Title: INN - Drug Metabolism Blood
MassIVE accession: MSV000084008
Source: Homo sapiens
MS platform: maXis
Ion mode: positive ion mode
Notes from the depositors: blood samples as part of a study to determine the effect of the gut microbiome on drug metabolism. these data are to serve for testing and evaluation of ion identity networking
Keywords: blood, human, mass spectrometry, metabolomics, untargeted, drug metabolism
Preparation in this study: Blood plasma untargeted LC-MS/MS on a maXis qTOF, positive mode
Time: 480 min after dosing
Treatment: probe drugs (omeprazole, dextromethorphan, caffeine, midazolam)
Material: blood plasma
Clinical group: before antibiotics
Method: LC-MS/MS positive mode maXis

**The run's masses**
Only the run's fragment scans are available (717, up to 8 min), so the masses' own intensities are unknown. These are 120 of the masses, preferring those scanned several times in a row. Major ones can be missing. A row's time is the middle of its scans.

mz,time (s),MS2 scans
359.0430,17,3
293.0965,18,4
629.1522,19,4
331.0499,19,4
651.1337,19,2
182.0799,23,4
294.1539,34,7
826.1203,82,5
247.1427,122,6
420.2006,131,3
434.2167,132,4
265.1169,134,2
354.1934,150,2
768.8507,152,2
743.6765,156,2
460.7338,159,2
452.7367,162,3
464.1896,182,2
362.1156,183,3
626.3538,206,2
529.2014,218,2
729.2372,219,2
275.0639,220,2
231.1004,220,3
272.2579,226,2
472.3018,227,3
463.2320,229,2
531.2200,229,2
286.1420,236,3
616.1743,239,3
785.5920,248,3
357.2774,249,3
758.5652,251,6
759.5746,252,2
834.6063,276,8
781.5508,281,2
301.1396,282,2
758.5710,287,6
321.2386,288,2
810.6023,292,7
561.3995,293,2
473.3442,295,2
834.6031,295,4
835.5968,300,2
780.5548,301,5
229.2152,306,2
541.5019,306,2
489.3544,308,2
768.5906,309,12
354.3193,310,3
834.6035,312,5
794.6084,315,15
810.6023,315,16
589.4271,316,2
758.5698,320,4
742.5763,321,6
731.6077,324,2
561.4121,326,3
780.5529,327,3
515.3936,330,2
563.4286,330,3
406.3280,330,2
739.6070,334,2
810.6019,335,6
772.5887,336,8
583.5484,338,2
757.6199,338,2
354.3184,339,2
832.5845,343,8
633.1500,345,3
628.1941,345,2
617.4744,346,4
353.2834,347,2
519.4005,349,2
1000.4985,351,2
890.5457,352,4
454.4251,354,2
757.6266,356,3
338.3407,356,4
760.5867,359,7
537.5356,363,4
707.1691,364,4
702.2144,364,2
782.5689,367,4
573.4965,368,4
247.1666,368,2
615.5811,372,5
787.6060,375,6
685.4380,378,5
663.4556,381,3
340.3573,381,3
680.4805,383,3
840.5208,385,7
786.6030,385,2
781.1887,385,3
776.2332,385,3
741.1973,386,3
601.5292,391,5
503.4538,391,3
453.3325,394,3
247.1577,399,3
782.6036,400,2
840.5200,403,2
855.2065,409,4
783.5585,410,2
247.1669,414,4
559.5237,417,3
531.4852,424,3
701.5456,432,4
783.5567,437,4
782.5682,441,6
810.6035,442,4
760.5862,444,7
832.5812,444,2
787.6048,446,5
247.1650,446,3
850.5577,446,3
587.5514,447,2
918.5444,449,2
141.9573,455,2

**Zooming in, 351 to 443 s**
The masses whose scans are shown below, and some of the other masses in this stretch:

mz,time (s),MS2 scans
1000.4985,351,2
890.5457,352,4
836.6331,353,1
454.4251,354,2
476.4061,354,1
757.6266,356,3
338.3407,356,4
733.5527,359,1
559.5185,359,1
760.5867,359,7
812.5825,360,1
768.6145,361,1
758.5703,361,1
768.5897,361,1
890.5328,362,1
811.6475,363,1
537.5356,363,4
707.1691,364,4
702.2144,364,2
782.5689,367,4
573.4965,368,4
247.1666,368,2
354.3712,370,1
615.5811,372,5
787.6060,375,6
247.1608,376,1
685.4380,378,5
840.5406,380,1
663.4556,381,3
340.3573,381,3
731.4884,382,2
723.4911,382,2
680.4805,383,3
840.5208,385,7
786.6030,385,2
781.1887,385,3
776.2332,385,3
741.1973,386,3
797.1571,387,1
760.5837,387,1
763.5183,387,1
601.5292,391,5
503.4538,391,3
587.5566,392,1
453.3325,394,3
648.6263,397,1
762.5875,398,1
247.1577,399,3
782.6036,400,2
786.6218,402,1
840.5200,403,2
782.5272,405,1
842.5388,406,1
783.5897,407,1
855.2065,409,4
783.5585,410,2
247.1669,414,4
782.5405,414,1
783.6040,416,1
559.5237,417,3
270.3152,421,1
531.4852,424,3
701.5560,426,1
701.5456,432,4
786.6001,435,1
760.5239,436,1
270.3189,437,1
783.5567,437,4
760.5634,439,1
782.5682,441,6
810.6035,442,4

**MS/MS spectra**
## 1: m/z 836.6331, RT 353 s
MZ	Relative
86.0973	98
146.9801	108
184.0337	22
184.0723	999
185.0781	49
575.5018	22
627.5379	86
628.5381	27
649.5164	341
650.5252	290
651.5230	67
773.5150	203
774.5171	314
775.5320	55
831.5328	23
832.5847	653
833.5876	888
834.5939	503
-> Ion formula probably C47H92KNO6P+. This ion alone may not settle the call. Much of the strong signal is not assigned to this ion.

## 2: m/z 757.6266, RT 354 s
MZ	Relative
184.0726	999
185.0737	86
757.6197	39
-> Lipid: SM 38:2;O2 (C43H85N2O6P, [M+H]+).
Fragment ions:
757.6197 precursor
184.0726 C5H15NO4P+

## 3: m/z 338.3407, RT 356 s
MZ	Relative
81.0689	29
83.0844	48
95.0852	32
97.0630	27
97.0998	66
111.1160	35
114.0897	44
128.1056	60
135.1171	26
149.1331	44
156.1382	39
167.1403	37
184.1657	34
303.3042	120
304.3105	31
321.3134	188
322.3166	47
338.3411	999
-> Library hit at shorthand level: FA 22:1 amide | C22H43NO | [M+H]+.
Fragment ions:
338.3411 precursor
321.3134 C22H41O+ (NH3 lost)
303.3042 C22H39+ (H2O + NH3 lost)
156.1382 C9H18NO+
149.1331 C11H17+
135.1171 C10H15+
128.1056 C7H14NO+
114.0897 C6H12NO+
111.1160 C8H15+
97.0998 C7H13+
97.0630 C6H9O+
95.0852 C7H11+
83.0844 C6H11+
81.0689 C6H9+

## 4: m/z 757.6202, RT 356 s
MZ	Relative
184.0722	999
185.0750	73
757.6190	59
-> Level 3: SM 38:2;O2 | C43H85N2O6P | [M+H]+.
Fragment ions:
757.6190 precursor
184.0722 C5H15NO4P+

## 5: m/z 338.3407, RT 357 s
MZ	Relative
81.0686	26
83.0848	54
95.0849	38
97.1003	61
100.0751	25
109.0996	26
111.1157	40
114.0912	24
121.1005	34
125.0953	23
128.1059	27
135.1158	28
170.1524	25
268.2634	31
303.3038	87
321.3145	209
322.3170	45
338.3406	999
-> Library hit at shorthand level: FA 22:1 amide | C22H43NO | [M+H]+.
Fragment ions:
338.3406 precursor
321.3145 C22H41O+ (NH3 lost)
303.3038 C22H39+ (H2O + NH3 lost)
268.2634 C17H34NO+ (C5H10 lost)
170.1524 C10H20NO+
135.1158 C10H15+
128.1059 C7H14NO+
125.0953 C8H13O+
121.1005 C9H13+
114.0912 C6H12NO+
111.1157 C8H15+
109.0996 C8H13+
100.0751 C5H10NO+
97.1003 C7H13+
95.0849 C7H11+
83.0848 C6H11+
81.0686 C6H9+

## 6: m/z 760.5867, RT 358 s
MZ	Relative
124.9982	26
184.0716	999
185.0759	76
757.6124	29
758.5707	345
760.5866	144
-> Lipid: PC 34:1 (C42H82NO8P, [M+H]+).
Fragment ions:
760.5866 precursor
184.0716 C5H15NO4P+

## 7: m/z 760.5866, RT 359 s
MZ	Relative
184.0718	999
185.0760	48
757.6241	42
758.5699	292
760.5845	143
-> PC 34:1, C42H82NO8P, [M+H]+; phosphatidylcholine by its class-specific fragments. Only the total of carbons and double bonds is known.
Fragment ions:
760.5845 precursor
184.0718 C5H15NO4P+

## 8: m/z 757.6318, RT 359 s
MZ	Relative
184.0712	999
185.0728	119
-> Lipid SM 38:2;O2 (C43H85N2O6P, [M+H]+); chains and positions are not fixed. (p = 0.93).
Fragment ions:
184.0712 C5H15NO4P+

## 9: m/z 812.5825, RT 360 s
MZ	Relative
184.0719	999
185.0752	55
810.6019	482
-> Ion C45H83NO9P+, likely [M+H]+ of C45H82NO9P; structure open. (p = 0.88). Class: Glycerophospholipids.
Fragment ions:
184.0719 C5H15NO4P+

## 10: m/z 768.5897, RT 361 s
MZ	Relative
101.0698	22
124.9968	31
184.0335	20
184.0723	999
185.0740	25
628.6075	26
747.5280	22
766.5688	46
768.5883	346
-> [M+H]+ of PC O-36:4, C44H82NO7P (rule-based lipid annotation).
Fragment ions:
768.5883 precursor
184.0723 C5H15NO4P+

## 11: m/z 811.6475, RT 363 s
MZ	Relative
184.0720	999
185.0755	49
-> Ion formula probably C47H89NO7P+. What was isolated is the M+1 isotope of that ion. (p = 0.68)

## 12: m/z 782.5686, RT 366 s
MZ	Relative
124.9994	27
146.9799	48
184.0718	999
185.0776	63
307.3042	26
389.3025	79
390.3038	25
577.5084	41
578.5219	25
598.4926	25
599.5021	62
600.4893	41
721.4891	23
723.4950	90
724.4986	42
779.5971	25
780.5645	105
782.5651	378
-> Composition C42H82NNaO8P+; not identified further. (p = 0.97). Class: Glycerophospholipids.
Fragment ions:
782.5651 precursor
723.4950 C39H73NaO8P+ (C3H9N lost)

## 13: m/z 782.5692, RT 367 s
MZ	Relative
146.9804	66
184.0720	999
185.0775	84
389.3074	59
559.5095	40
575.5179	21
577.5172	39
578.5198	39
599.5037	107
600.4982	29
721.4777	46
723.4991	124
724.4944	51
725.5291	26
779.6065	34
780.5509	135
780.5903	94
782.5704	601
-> Composition C42H82NNaO8P+; not identified further. (p = 0.97). Class: Glycerophospholipids.
Fragment ions:
782.5704 precursor
724.4944 C38H72NNaO8P+ (C4H10 lost)
723.4991 C39H73NaO8P+ (C3H9N lost)
389.3074 C25H41O3+
146.9804 C2H5NaO4P+

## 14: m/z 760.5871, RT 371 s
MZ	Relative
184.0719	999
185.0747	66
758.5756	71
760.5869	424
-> Ion C42H83NO8P+, likely [M+H]+ of C42H82NO8P; structure open. (p = 0.96). Class: Glycerophospholipids.
Fragment ions:
760.5869 precursor
184.0719 C5H15NO4P+

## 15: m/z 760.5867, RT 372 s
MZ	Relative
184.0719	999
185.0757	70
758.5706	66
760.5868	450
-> PC 34:1, C42H82NO8P, [M+H]+; phosphatidylcholine by its class-specific fragments.
Fragment ions:
760.5868 precursor
184.0719 C5H15NO4P+

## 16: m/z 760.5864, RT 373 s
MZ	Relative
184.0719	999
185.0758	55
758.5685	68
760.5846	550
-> Ion C42H83NO8P+, likely [M+H]+ of C42H82NO8P; structure open. (p = 0.96). Class: Glycerophospholipids.
Fragment ions:
760.5846 precursor
184.0719 C5H15NO4P+

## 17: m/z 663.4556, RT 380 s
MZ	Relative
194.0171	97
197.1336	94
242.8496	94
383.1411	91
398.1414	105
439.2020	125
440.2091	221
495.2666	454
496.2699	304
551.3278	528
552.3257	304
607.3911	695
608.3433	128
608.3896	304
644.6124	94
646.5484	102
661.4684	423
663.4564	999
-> Composition C42H64O4P+; not identified further. (p = 0.99). Class: Organic phosphoric acids and derivatives.
Fragment ions:
663.4564 precursor
607.3911 C38H56O4P+ (C4H8 lost)
551.3278 C34H48O4P+
495.2666 C30H40O4P+
439.2020 C26H32O4P+
383.1411 C22H24O4P+
197.1336 C15H17+

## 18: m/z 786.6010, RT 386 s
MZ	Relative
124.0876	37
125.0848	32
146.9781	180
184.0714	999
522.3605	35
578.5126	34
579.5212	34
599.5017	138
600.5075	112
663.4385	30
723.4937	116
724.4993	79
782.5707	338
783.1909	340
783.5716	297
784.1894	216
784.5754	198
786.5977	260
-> Ion formula probably C44H85NO8P+. This scan alone may not settle the call.

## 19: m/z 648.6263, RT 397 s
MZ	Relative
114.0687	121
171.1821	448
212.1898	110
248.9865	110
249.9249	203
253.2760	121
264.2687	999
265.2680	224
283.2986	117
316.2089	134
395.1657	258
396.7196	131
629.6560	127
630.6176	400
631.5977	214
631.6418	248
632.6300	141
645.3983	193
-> Tentatively the lipid Cer 42:1;O3 (C42H83NO4, [M+H-H2O]+). Much of the strong signal is not assigned to this ion.

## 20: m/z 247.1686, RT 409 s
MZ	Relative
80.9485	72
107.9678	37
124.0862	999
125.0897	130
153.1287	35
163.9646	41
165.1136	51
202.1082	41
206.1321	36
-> Ion formula probably C12H19N6+. This scan alone may not settle the call. (p = 0.87).
Fragment ions:
202.1082 C10H12N5+ (C2H7N lost)
165.1136 C8H13N4+ (C4H6N2 lost)
124.0862 C6H10N3+

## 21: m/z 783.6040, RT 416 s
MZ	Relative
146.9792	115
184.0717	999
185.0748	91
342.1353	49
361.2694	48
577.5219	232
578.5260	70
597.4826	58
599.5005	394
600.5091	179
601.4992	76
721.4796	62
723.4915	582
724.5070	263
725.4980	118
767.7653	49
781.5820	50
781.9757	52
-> Tentatively the lipid PC O-36:5 (C44H80NO7P, [M+NH4]+).

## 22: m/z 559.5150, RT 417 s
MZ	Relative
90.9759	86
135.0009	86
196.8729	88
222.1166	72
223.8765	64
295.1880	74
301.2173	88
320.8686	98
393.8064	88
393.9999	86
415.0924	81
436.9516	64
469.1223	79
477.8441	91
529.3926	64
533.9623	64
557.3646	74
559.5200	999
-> Ion formula probably C34H68N2NaO2+. This ion alone may not settle the call.

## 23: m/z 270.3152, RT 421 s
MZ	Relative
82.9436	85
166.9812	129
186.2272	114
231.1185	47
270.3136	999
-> Ion formula probably C18H40N+.

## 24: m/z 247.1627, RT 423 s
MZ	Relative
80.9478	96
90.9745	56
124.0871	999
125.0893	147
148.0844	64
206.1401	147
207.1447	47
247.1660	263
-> The ion at 124.0871 would be the monomer if this is a proton-bound dimer. Candidate ion formulas, none certain: C11H23N2O4+, score 0.13. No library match.

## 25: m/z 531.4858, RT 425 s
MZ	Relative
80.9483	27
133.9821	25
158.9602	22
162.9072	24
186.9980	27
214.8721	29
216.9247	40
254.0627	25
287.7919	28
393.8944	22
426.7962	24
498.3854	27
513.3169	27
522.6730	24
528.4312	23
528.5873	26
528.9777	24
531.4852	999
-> Composition C32H64N2NaO2+; not identified further. This ion alone may not settle the call.

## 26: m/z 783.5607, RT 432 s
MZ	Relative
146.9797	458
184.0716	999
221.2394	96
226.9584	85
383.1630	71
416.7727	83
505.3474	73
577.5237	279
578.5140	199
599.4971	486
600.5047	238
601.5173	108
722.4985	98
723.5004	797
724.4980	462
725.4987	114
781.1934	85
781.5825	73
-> Formula only (level 4): C41H81N2O8P, [M+Na]+.

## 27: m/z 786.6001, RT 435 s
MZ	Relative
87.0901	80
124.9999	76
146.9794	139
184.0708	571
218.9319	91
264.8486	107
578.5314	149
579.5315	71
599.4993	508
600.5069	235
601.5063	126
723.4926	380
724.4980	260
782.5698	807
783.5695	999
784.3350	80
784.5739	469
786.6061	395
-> Ion formula probably C44H85NO8P+.

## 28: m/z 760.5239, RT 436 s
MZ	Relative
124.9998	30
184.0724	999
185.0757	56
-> ether phosphatidylcholine; PC O-36:8; C44H74NO7P; [M+H]+.
Fragment ions:
184.0724 C5H15NO4P+

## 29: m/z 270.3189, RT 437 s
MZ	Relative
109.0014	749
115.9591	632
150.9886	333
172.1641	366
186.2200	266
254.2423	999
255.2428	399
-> Ion formula probably C18H40N+. This scan alone may not settle the call.

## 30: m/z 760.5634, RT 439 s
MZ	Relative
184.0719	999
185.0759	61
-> Tentatively the lipid PC 34:2 (C42H80NO8P, [M+H]+). What was isolated is the M+2 isotope of that ion. (p = 0.56)

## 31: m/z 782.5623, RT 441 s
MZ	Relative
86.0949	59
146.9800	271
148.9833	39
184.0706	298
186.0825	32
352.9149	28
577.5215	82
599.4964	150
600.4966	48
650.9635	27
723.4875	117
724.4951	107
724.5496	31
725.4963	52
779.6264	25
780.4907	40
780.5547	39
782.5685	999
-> Composition C42H82NNaO8P+; not identified further. (p = 1.00). Class: Glycerophospholipids.
Fragment ions:
782.5685 precursor
724.4951 C38H72NNaO8P+ (C4H10 lost)
723.4875 C39H73NaO8P+ (C3H9N lost)
600.4966 C36H67NNaO4+
86.0949 C5H12N+

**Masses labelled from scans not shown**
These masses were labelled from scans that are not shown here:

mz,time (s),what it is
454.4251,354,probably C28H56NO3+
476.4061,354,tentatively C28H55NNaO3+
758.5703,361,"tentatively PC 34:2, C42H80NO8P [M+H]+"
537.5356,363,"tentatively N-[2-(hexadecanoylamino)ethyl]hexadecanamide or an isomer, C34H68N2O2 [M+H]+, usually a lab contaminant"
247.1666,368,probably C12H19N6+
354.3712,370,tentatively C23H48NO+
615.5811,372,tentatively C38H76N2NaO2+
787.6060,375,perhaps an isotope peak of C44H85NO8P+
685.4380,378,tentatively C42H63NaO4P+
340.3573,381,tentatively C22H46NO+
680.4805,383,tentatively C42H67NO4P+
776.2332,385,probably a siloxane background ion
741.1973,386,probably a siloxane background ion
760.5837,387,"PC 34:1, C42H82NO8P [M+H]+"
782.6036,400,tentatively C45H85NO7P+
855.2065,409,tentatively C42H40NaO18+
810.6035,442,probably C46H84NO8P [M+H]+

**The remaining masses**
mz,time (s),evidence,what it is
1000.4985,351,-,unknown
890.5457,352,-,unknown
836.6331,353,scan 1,tentatively C47H92KNO6P+ (the spectrum may be mixed)
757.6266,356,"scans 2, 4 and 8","SM 38:2;O2, C43H85N2O6P [M+H]+"
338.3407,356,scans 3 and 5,"putatively FA 22:1 amide, C22H43NO [M+H]+, usually a lab contaminant"
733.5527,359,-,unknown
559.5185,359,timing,"probably [M+Na]+ of the molecule that gives 537.5356 (tentatively N-[2-(hexadecanoylamino)ethyl]hexadecanamide or an isomer), usually a lab contaminant"
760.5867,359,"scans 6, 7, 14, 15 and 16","PC 34:1, C42H82NO8P [M+H]+"
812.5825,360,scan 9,probably C45H82NO9P [M+H]+
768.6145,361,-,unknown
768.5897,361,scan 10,"PC O-36:4, C44H82NO7P [M+H]+"
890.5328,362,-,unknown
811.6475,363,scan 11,perhaps an isotope peak of C47H89NO7P+
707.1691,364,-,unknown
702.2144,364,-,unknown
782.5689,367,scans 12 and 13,C42H82NNaO8P+
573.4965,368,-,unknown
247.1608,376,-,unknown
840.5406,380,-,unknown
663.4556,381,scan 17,C42H64O4P+
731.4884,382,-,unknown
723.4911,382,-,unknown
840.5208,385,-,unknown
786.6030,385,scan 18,tentatively C44H85NO8P+
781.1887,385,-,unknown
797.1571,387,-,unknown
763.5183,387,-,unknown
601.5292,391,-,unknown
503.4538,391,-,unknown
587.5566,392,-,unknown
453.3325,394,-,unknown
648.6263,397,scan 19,"tentatively Cer 42:1;O3, C42H83NO4 [M+H-H2O]+ (the spectrum may be mixed)"
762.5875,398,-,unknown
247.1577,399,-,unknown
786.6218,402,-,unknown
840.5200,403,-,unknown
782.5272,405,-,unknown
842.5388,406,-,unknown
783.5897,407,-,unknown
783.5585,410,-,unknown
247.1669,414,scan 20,tentatively C12H19N6+
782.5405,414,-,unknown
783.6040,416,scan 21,"tentatively PC O-36:5, C44H80NO7P [M+NH4]+"
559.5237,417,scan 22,tentatively C34H68N2NaO2+
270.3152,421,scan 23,tentatively C18H40N+
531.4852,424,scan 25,probably C32H64N2NaO2+
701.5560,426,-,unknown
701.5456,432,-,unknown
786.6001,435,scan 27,tentatively C44H85NO8P+
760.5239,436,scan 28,"PC O-36:8, C44H74NO7P [M+H]+"
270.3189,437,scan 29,tentatively C18H40N+
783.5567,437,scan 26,probably C41H81N2O8P [M+Na]+
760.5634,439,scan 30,perhaps an isotope peak of C42H81NO8P+
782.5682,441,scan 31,C42H82NNaO8P+

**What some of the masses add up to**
- At 363 s, 2 masses probably come from one molecule, tentatively N-[2-(hexadecanoylamino)ethyl]hexadecanamide or an isomer (C34H68N2O2), usually a lab contaminant: 537.5356 [M+H]+ and 559.5185 [M+Na]+.